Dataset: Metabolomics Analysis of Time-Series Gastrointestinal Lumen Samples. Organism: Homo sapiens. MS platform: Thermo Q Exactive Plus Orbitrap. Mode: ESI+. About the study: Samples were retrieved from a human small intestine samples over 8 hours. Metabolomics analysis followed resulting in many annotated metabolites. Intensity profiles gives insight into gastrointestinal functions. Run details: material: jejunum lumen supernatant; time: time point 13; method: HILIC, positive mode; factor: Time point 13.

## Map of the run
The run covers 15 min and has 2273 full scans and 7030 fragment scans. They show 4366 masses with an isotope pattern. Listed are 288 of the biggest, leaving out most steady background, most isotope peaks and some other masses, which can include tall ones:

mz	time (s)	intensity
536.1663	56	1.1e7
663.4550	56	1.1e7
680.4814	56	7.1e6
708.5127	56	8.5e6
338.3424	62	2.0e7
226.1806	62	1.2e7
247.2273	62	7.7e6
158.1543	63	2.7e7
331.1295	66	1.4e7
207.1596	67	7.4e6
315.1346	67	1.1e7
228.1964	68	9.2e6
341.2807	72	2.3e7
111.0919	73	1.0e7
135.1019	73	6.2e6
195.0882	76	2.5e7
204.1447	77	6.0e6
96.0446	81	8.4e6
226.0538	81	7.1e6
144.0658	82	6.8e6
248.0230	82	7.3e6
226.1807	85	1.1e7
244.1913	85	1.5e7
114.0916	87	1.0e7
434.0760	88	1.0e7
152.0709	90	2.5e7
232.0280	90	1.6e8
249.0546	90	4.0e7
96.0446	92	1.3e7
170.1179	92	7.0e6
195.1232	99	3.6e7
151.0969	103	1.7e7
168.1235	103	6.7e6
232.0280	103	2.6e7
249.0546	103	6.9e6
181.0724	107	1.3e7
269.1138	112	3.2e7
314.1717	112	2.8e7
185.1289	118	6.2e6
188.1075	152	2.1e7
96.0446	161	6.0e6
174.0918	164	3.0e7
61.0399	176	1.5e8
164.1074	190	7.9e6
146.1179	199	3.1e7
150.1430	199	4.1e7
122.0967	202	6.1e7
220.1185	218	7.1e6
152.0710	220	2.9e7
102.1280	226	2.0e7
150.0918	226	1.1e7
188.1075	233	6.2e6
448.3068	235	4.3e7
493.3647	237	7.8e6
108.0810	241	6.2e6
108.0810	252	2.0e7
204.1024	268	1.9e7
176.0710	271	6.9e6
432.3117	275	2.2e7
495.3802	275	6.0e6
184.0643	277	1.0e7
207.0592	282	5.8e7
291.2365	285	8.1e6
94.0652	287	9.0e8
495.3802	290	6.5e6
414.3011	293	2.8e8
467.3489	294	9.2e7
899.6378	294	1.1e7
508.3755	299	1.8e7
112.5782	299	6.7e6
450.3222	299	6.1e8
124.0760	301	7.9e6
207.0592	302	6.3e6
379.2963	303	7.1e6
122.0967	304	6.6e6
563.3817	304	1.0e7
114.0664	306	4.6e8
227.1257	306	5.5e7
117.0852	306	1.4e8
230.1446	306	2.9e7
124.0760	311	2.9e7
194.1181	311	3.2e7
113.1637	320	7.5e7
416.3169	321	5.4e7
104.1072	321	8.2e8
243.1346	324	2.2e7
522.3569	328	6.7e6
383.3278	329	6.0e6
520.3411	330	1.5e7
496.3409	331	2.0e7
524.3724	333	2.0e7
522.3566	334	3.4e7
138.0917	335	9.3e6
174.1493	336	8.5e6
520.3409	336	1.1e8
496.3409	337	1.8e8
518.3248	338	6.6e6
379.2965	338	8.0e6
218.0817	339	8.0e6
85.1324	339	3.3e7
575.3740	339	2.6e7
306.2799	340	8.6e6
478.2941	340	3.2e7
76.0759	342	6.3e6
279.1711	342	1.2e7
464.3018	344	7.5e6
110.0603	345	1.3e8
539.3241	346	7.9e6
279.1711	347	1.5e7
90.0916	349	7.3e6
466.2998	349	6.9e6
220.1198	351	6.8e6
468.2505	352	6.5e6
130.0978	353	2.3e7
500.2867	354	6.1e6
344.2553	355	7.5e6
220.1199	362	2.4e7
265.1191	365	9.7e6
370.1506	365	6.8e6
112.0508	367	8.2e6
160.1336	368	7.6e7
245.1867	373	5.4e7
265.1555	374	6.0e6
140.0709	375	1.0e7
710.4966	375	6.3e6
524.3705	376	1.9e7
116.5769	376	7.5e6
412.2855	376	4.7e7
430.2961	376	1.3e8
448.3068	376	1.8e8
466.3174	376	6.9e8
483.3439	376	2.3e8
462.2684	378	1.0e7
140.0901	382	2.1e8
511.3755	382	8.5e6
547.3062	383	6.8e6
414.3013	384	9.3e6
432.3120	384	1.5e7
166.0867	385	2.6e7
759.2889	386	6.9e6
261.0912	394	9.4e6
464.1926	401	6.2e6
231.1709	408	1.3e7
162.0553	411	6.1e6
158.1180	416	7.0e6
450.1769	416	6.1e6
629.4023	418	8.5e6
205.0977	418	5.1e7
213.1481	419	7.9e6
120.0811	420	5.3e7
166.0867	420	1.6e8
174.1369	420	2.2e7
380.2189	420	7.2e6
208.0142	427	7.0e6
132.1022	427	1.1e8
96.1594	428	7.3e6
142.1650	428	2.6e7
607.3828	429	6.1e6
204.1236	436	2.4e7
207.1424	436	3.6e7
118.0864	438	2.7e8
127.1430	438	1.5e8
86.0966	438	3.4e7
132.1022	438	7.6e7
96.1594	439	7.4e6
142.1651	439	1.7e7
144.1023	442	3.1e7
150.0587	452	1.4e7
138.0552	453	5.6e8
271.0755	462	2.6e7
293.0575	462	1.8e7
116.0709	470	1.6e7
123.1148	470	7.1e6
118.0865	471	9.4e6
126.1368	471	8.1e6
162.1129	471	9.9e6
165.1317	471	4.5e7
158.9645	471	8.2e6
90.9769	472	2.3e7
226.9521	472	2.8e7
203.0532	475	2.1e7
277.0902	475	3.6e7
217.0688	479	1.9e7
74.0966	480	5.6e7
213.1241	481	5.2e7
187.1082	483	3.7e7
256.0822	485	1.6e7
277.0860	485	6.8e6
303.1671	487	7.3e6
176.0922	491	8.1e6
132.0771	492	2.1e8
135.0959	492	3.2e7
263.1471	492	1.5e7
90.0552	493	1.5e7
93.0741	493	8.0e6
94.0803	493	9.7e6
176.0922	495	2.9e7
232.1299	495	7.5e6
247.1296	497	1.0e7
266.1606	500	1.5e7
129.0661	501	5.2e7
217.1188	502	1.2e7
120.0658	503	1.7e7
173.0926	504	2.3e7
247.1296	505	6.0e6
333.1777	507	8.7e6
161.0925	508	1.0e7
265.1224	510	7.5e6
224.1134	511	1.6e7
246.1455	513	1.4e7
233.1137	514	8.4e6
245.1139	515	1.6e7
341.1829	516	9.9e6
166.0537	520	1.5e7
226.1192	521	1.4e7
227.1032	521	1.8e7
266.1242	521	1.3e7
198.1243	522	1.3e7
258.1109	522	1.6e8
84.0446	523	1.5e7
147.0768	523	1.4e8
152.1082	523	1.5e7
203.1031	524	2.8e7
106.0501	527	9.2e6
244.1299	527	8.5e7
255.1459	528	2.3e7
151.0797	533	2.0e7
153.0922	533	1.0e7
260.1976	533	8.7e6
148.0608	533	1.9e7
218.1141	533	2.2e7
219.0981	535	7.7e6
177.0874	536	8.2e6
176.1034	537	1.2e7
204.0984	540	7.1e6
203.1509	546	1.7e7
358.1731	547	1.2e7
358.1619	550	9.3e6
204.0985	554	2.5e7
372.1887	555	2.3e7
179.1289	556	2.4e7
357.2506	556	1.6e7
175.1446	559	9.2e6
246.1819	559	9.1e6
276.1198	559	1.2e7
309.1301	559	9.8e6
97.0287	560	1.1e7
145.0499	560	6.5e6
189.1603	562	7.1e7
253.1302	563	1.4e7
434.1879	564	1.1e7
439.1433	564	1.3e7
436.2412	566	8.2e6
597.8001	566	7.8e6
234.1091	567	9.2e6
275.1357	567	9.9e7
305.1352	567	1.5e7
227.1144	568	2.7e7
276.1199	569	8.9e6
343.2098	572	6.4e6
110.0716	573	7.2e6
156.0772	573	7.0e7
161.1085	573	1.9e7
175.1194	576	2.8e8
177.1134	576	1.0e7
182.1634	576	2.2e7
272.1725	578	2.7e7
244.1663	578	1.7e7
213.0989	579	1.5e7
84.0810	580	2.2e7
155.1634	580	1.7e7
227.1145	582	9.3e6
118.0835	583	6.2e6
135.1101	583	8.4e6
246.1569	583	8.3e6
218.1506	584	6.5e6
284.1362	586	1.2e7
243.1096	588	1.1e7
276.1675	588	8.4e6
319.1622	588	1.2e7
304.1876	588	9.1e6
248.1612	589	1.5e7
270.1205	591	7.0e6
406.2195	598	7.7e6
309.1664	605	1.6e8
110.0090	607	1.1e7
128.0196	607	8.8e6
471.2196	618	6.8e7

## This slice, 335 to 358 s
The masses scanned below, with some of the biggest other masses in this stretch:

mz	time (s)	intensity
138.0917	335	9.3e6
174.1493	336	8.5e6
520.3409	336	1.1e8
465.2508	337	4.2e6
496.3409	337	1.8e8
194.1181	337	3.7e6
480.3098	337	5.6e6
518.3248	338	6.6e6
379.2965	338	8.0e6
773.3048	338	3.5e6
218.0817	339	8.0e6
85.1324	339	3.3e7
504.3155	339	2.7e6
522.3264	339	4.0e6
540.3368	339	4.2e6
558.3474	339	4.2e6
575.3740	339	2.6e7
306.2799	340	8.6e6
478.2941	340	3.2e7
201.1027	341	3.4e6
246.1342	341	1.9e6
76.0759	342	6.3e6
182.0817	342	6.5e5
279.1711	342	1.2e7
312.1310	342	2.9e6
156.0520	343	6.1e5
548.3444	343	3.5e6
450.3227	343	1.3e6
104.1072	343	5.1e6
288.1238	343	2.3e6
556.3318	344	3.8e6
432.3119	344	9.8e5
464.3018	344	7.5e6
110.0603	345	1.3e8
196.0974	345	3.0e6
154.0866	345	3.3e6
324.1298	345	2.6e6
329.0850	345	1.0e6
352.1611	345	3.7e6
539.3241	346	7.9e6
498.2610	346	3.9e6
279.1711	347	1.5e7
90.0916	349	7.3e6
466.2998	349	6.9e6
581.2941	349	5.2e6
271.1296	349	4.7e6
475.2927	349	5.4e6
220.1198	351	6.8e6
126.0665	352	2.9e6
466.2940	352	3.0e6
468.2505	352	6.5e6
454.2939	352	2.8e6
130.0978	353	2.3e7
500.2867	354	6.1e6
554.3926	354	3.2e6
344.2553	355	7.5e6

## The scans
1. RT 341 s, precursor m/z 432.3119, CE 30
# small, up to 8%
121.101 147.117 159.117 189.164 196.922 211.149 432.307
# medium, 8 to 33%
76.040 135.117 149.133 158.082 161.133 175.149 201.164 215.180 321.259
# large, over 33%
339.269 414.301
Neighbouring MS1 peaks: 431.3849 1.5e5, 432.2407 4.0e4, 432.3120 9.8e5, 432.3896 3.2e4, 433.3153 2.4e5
Composition C26H42NO4+; not identified further. (p = 1.00). Likely class: Steroids and steroid derivatives.
Assigned peaks: m/z 432.307 C26H42NO4+ (precursor); m/z 414.301 C26H40NO3+; m/z 339.269 C24H35O+; m/z 321.259 C24H33+; m/z 215.180 C16H23+; m/z 211.149 C16H19+; m/z 201.164 C15H21+; m/z 189.164 C14H21+; m/z 175.149 C13H19+; m/z 161.133 C12H17+; m/z 159.117 C12H15+; m/z 158.082 C7H12NO3+; m/z 149.133 C11H17+; m/z 147.117 C11H15+; m/z 135.117 C10H15+; m/z 121.101 C9H13+; m/z 76.040 C2H6NO2+

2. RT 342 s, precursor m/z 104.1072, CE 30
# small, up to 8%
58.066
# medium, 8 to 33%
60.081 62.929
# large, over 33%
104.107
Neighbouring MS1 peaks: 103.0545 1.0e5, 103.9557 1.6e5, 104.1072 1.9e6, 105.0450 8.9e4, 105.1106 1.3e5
Composition C5H14NO+; not identified further. Possibly formed in the source. (p = 1.00).
Assigned peaks: m/z 104.107 C5H14NO+ (precursor); m/z 60.081 C3H10N+; m/z 58.066 C3H8N+

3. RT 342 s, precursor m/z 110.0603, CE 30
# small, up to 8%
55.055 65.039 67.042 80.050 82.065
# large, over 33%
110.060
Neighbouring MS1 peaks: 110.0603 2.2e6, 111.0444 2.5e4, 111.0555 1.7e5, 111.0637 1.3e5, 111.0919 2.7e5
Ion C6H8NO+, likely [M+H]+ of C6H7NO; structure open. (p = 0.97). Likely class: Pyridines and derivatives.
Assigned peaks: m/z 110.060 C6H8NO+ (precursor); m/z 82.065 C5H8N+; m/z 80.050 C5H6N+; m/z 65.039 C5H5+; m/z 55.055 C4H7+
Ranked candidates for C6H7NO [M+H]+: 0.15 3-Hydroxy-2-methylpyridine, Cc1ncccc1O; 0.04 6-Methyl-3-hydroxypyridine, Cc1ccc(O)cn1; 0.81 something else

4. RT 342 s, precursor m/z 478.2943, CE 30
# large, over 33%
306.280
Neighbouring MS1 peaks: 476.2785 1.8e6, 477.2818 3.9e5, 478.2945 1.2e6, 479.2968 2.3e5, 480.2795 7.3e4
Ion formula probably C23H45NO7P+. (p = 0.83). Likely class: Glycerophospholipids.
Assigned peaks: m/z 306.280 C20H36NO+
Ranked candidates for C23H44NO7P [M+H]+: 0.22 GP-NAE 18:2, CCCCCC=CCC=CCCCCCCCC(=O)NCCOP(=O)(O)OCC(O)CO; 0.78 something else

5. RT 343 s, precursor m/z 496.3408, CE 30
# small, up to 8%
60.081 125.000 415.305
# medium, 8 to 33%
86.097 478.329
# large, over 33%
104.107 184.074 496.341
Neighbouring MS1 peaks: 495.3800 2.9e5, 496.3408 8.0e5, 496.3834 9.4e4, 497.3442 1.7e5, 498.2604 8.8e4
Fragments are those of a lysophosphatidylcholine. Mass fits LPC 16:0, C24H50NO7P, as [M+H]+. Branching and the place of the chain on the backbone are not determined.
Assigned peaks: m/z 496.341 C24H51NO7P+ (precursor); m/z 184.074 C5H15NO4P+; m/z 125.000 C2H6O4P+; m/z 104.107 C5H14NO+; m/z 86.097 C5H12N+

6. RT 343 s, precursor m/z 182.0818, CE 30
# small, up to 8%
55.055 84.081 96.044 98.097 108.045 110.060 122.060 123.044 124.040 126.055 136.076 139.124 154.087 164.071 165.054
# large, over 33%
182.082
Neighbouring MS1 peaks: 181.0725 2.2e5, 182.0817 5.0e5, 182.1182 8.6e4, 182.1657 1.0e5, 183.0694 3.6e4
Ion C9H12NO3+, likely [M+H]+ of C9H11NO3; structure open. (p = 0.71).
Assigned peaks: m/z 182.082 C9H12NO3+ (precursor); m/z 165.054 C9H9O3+; m/z 164.071 C9H10NO2+; m/z 154.087 C8H12NO2+; m/z 136.076 C8H10NO+; m/z 126.055 C6H8NO2+; m/z 124.040 C6H6NO2+; m/z 123.044 C7H7O2+; m/z 122.060 C7H8NO+; m/z 110.060 C6H8NO+; m/z 108.045 C6H6NO+; m/z 98.097 C6H12N+; m/z 96.044 C5H6NO+; m/z 84.081 C5H10N+; m/z 55.055 C4H7+

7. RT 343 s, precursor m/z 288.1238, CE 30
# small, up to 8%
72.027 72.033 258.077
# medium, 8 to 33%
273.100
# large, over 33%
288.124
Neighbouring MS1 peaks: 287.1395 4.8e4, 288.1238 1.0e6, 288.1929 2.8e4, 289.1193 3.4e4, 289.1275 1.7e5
Ion C16H18NO4+, likely [M+H]+ of C16H17NO4; structure open. (p = 0.96).
Assigned peaks: m/z 288.124 C16H18NO4+ (precursor); m/z 273.100 C15H15NO4+•; m/z 258.077 C14H12NO4+
Ranked candidates for C16H17NO4 [M+H]+: 0.10 7,8-dimethoxy-2,2-dimethyl-6H-pyrano[3,2-c]quinolin-5-one, COc1ccc2c3c(c(=O)[nH]c2c1OC)C=CC(C)(C)O3; 0.10 1,2,5,8-tetramethoxy-9H-carbazole, COc1ccc2c([nH]c3c(OC)ccc(OC)c32)c1OC; 0.09 1,2,7,8-tetramethoxy-9H-carbazole, COc1ccc2c([nH]c3c(OC)c(OC)ccc32)c1OC; 0.06 1,2,4,8-tetramethoxy-9H-carbazole, COc1cc(OC)c2c([nH]c3c(OC)cccc32)c1OC; 0.65 something else

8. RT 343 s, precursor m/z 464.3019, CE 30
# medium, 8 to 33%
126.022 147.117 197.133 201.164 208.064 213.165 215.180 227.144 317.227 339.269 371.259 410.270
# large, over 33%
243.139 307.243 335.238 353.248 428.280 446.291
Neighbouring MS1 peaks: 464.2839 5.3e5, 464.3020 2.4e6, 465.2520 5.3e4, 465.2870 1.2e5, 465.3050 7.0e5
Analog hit: a known compound | CC(CCC(=O)OCCN)C1CCC2C3C(O)CC4CC(O)CCC4(C)C3CC(=O)C12C | [M+H]+ | delta +13.9793 | +O -H2. (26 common, 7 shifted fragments) So [M+H]+ of C26H41NO6. Probably CH2 oxidized to a carbonyl; the site is not known. The link is tentative.
Assigned peaks: m/z 446.291 C26H40NO5+; m/z 428.280 C26H38NO4+; m/z 410.270 C26H36NO3+; m/z 371.259 C24H35O3+; m/z 353.248 C24H33O2+; m/z 335.238 C24H31O+; m/z 317.227 C24H29+; m/z 307.243 C23H31+; m/z 243.139 C16H19O2+; m/z 227.144 C16H19O+; m/z 213.165 C16H21+; m/z 197.133 C15H17+; m/z 147.117 C11H15+

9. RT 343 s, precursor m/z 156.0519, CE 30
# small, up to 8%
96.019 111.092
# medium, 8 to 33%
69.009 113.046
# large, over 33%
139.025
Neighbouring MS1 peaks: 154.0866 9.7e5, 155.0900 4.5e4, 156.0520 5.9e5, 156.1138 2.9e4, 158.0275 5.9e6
Ion C4H6N5O2+, likely [M+H]+ of C4H5N5O2; structure open. (p = 0.96).
Assigned peaks: m/z 139.025 C4H3N4O2+; m/z 96.019 C3H2N3O+; m/z 69.009 C2HN2O+
Ranked candidates for C4H5N5O2 [M+H]+: 0.07 N=Nc1c(N)[nH]c(=O)[nH]c1=O (in silico); 0.06 N=Nc1c(O)nc(N)[nH]c1=O (in silico); 0.87 something else

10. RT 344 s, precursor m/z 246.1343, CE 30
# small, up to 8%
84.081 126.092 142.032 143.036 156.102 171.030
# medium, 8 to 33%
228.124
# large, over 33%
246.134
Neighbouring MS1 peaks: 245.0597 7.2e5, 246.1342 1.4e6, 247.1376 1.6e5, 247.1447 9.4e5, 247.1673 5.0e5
Composition C11H20NO5+; not identified further. (p = 0.99).
Assigned peaks: m/z 246.134 C11H20NO5+ (precursor); m/z 228.124 C11H18NO4+; m/z 156.102 C8H14NO2+; m/z 126.092 C7H12NO+; m/z 84.081 C5H10N+

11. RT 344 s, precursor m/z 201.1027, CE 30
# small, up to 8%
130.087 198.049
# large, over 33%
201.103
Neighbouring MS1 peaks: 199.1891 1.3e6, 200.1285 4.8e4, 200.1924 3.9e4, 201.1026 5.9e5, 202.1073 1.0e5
Composition C12H13N2O+; not identified further. Another ion of the same compound would help confirm this.

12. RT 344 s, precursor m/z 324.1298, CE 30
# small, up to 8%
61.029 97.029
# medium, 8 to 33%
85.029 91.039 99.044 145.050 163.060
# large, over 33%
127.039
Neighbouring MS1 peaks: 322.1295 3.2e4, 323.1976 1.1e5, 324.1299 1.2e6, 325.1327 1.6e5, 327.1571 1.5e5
Ion C12H22NO9+, likely [M+NH4]+ of C12H18O9; structure open. (p = 0.98).
Assigned peaks: m/z 163.060 C6H11O5+; m/z 145.050 C6H9O4+; m/z 127.039 C6H7O3+; m/z 99.044 C5H7O2+; m/z 91.039 C3H7O3+; m/z 85.029 C4H5O2+; m/z 61.029 C2H5O2+

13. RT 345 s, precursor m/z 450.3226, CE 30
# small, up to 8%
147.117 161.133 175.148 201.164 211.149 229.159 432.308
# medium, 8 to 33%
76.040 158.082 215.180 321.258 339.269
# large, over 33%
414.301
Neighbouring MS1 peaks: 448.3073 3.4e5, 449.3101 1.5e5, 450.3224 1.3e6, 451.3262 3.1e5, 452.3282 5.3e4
Glycoursodeoxycholic acid, C26H43NO5, [M+H]+, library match (level 2). SMILES CC(CCC(=O)NCC(=O)O)C1CCC2C3C(O)CC4CC(O)CCC4(C)C3CCC12C The isomer glycodeoxycholic acid (CC(CCC(=O)NCC(=O)O)C1CCC2C3CCC4CC(O)CCC4(C)C3CC(O)C12C) fits about as well. Compound class: Steroids and steroid derivatives.
Assigned peaks: m/z 414.301 C26H40NO3+; m/z 339.269 C24H35O+; m/z 321.258 C24H33+; m/z 229.159 C16H21O+; m/z 215.180 C16H23+; m/z 211.149 C16H19+; m/z 201.164 C15H21+; m/z 175.148 C13H19+; m/z 161.133 C12H17+; m/z 158.082 C7H12NO3+; m/z 147.117 C11H15+; m/z 76.040 C2H6NO2+

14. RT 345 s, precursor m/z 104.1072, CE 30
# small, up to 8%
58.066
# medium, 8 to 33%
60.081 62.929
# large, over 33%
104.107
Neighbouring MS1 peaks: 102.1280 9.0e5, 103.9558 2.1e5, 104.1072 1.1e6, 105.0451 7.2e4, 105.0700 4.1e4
Composition C5H14NO+; not identified further. (p = 1.00). Likely class: Organonitrogen compounds. Possibly formed in the source.
Assigned peaks: m/z 104.107 C5H14NO+ (precursor); m/z 60.081 C3H10N+; m/z 58.066 C3H8N+

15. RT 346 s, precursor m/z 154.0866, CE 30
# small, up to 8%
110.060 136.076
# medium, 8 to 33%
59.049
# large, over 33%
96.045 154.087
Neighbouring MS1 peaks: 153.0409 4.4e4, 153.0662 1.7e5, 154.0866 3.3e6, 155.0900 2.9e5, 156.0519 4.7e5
Composition C8H12NO2+; not identified further. (p = 1.00).
Assigned peaks: m/z 154.087 C8H12NO2+ (precursor); m/z 136.076 C8H10NO+; m/z 110.060 C6H8NO+; m/z 96.045 C5H6NO+; m/z 59.049 C3H7O+

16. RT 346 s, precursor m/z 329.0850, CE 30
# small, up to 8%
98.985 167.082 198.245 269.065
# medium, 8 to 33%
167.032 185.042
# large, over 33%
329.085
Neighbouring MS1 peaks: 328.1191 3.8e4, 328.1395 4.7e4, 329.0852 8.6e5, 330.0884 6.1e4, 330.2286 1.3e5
Elutes with scan 12, and the two masses fit one molecule, C12H18O9, as [M+NH4]+ there and [M+Na]+ here. The ion is then C12H18NaO9+.
Assigned peaks: m/z 329.085 C12H18NaO9+ (precursor); m/z 185.042 C6H10NaO5+; m/z 167.032 C6H8NaO4+

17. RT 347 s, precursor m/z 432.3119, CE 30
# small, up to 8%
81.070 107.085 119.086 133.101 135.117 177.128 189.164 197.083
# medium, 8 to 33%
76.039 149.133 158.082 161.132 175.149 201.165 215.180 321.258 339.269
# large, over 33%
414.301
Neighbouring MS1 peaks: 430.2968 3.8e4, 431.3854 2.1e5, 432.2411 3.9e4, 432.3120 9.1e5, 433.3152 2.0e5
[M+H-H2O]+, C26H43NO5, CC(CCC(=O)NCC(=O)O)C1CCC2C3C(O)CC4CC(O)CCC4(C)C3CCC12C, Glycoursodeoxycholic acid [level 2].
Assigned peaks: m/z 414.301 C26H40NO3+; m/z 339.269 C24H35O+; m/z 321.258 C24H33+; m/z 215.180 C16H23+; m/z 201.165 C15H21+; m/z 189.164 C14H21+; m/z 177.128 C12H17O+; m/z 175.149 C13H19+; m/z 161.132 C12H17+; m/z 158.082 C7H12NO3+; m/z 149.133 C11H17+; m/z 135.117 C10H15+; m/z 133.101 C10H13+; m/z 119.086 C9H11+; m/z 107.085 C8H11+; m/z 81.070 C6H9+; m/z 76.039 C2H6NO2+

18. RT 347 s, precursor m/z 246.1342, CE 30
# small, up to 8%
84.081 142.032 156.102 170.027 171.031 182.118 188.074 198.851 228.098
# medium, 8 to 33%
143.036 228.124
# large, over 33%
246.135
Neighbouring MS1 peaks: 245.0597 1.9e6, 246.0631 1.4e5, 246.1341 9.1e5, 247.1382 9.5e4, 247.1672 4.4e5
Ion formula probably C11H20NO5+. (p = 0.51).
Assigned peaks: m/z 246.135 C11H20NO5+ (precursor); m/z 228.124 C11H18NO4+; m/z 156.102 C8H14NO2+; m/z 84.081 C5H10N+

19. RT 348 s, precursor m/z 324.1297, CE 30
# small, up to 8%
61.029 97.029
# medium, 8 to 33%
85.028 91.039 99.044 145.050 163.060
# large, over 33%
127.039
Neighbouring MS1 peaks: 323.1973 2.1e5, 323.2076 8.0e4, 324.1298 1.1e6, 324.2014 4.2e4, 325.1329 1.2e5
Ion C12H22NO9+, likely [M+NH4]+ of C12H18O9; structure open. (p = 0.97).
Assigned peaks: m/z 163.060 C6H11O5+; m/z 145.050 C6H9O4+; m/z 127.039 C6H7O3+; m/z 99.044 C5H7O2+; m/z 97.029 C5H5O2+; m/z 91.039 C3H7O3+; m/z 85.028 C4H5O2+; m/z 61.029 C2H5O2+

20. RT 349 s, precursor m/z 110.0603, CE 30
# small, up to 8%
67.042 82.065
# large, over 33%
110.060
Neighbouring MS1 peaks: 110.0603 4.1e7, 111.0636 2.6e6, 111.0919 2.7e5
Ion C6H8NO+, likely [M+H]+ of C6H7NO; structure open. (p = 0.86).
Assigned peaks: m/z 110.060 C6H8NO+ (precursor); m/z 82.065 C5H8N+
Ranked candidates for C6H7NO [M+H]+: 0.18 Cn1cccc1C=O; 0.07 3-Hydroxy-2-methylpyridine, Cc1ncccc1O; 0.05 6-Methyl-3-hydroxypyridine, Cc1ccc(O)cn1; 0.70 something else

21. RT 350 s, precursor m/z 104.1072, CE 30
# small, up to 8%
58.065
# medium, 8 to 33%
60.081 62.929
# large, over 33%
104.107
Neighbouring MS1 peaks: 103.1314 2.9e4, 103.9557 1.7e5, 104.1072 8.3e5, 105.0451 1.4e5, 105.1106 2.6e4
C5H14NO, seen as [M]+; assigned to Choline, C[N+](C)(C)CCO.

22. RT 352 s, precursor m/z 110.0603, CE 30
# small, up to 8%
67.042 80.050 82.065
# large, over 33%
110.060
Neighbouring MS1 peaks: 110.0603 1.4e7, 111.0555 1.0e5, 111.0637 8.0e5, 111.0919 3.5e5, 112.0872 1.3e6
Ion C6H8NO+, likely [M+H]+ of C6H7NO; structure open. (p = 0.86).
Assigned peaks: m/z 110.060 C6H8NO+ (precursor); m/z 82.065 C5H8N+; m/z 80.050 C5H6N+
Ranked candidates for C6H7NO [M+H]+: 0.43 Cn1cccc1C=O; 0.10 3-Hydroxy-2-methylpyridine, Cc1ncccc1O; 0.03 6-Methyl-3-hydroxypyridine, Cc1ccc(O)cn1; 0.44 something else

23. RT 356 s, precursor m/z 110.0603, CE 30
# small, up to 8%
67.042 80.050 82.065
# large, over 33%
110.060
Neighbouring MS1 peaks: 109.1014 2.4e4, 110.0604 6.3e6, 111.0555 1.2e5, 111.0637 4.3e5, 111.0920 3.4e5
Ion C6H8NO+, likely [M+H]+ of C6H7NO; structure open. (p = 0.86).
Assigned peaks: m/z 110.060 C6H8NO+ (precursor); m/z 82.065 C5H8N+; m/z 80.050 C5H6N+
Ranked candidates for C6H7NO [M+H]+: 0.43 Cn1cccc1C=O; 0.10 3-Hydroxy-2-methylpyridine, Cc1ncccc1O; 0.03 6-Methyl-3-hydroxypyridine, Cc1ccc(O)cn1; 0.44 something else

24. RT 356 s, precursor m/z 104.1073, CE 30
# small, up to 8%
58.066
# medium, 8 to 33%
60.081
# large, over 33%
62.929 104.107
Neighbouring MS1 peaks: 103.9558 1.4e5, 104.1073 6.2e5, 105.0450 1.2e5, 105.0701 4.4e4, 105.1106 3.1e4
C5H14NO, seen as [M]+; assigned to Choline, C[N+](C)(C)CCO.

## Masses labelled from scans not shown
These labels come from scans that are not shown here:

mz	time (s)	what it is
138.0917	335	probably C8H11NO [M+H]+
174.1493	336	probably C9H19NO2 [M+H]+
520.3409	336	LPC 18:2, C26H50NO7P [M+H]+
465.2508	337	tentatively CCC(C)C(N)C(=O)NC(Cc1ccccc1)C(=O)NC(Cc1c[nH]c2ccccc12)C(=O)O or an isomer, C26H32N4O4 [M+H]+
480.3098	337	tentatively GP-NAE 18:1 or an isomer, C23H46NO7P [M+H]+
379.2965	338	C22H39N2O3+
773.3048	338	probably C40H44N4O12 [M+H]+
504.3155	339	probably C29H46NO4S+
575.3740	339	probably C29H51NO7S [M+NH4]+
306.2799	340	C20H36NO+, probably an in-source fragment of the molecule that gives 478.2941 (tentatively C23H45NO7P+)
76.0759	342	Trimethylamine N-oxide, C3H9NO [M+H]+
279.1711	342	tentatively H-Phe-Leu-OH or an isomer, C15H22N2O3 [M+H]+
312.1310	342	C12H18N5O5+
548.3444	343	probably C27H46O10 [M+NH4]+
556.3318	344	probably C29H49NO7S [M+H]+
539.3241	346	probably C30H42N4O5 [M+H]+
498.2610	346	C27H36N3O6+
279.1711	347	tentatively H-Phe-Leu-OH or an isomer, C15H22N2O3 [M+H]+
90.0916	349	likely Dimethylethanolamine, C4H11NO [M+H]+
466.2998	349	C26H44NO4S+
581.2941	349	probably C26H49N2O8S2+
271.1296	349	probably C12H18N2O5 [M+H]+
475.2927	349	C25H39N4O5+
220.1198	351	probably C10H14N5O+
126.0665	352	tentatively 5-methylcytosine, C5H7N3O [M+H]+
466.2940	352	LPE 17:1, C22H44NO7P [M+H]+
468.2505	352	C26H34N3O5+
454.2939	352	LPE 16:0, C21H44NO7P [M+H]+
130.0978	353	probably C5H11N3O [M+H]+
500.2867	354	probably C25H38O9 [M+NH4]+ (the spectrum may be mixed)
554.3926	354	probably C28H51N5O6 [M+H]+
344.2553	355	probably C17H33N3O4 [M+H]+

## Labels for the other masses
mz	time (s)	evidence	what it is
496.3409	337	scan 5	LPC 16:0, C24H50NO7P [M+H]+
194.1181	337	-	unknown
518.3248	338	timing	probably [M+Na]+ of the molecule that gives 496.3409 (LPC 16:0)
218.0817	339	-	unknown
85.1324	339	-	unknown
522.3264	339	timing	probably [M+H-2H2O]+ of the molecule that gives 575.3740 (C29H51NO7S)
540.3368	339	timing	probably [M+H-H2O]+ of the molecule that gives 575.3740 (C29H51NO7S)
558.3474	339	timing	probably [M+H]+ of the molecule that gives 575.3740 (C29H51NO7S)
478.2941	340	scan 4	tentatively C23H45NO7P+
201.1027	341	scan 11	probably C12H13N2O+
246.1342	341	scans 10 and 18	C11H20NO5+
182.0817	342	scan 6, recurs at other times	probably C9H11NO3 [M+H]+ (perhaps background, or a peak's tail)
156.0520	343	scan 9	probably C4H5N5O2 [M+H]+
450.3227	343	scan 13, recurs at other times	putatively Glycoursodeoxycholic acid or an isomer, C26H43NO5 [M+H]+ (perhaps background, or a peak's tail)
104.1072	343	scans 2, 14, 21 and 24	likely Choline, C5H14NO [M]+
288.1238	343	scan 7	probably C16H17NO4 [M+H]+
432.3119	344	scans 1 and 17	putatively Glycoursodeoxycholic acid, C26H43NO5 [M+H-H2O]+
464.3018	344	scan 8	probably C26H41NO6 [M+H]+
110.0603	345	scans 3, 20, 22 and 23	probably C6H7NO [M+H]+
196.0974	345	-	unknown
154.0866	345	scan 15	C8H12NO2+
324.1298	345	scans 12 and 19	probably C12H18O9 [M+NH4]+
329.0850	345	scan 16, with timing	probably [M+Na]+ of the molecule that gives 324.1298 (C12H18O9)
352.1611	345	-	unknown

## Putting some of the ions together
- At 337 s, 2 masses probably come from one molecule, LPC 16:0 (C24H50NO7P): 496.3409 [M+H]+ and 518.3248 [M+Na]+.
- At 339 s, 4 masses probably come from one molecule, C29H51NO7S: 575.3740 [M+NH4]+, 558.3474 [M+H]+, 540.3368 [M+H-H2O]+ and 522.3264 [M+H-2H2O]+.
- At 345 s, 2 masses probably come from one molecule, C12H18O9: 324.1298 [M+NH4]+ and 329.0850 [M+Na]+.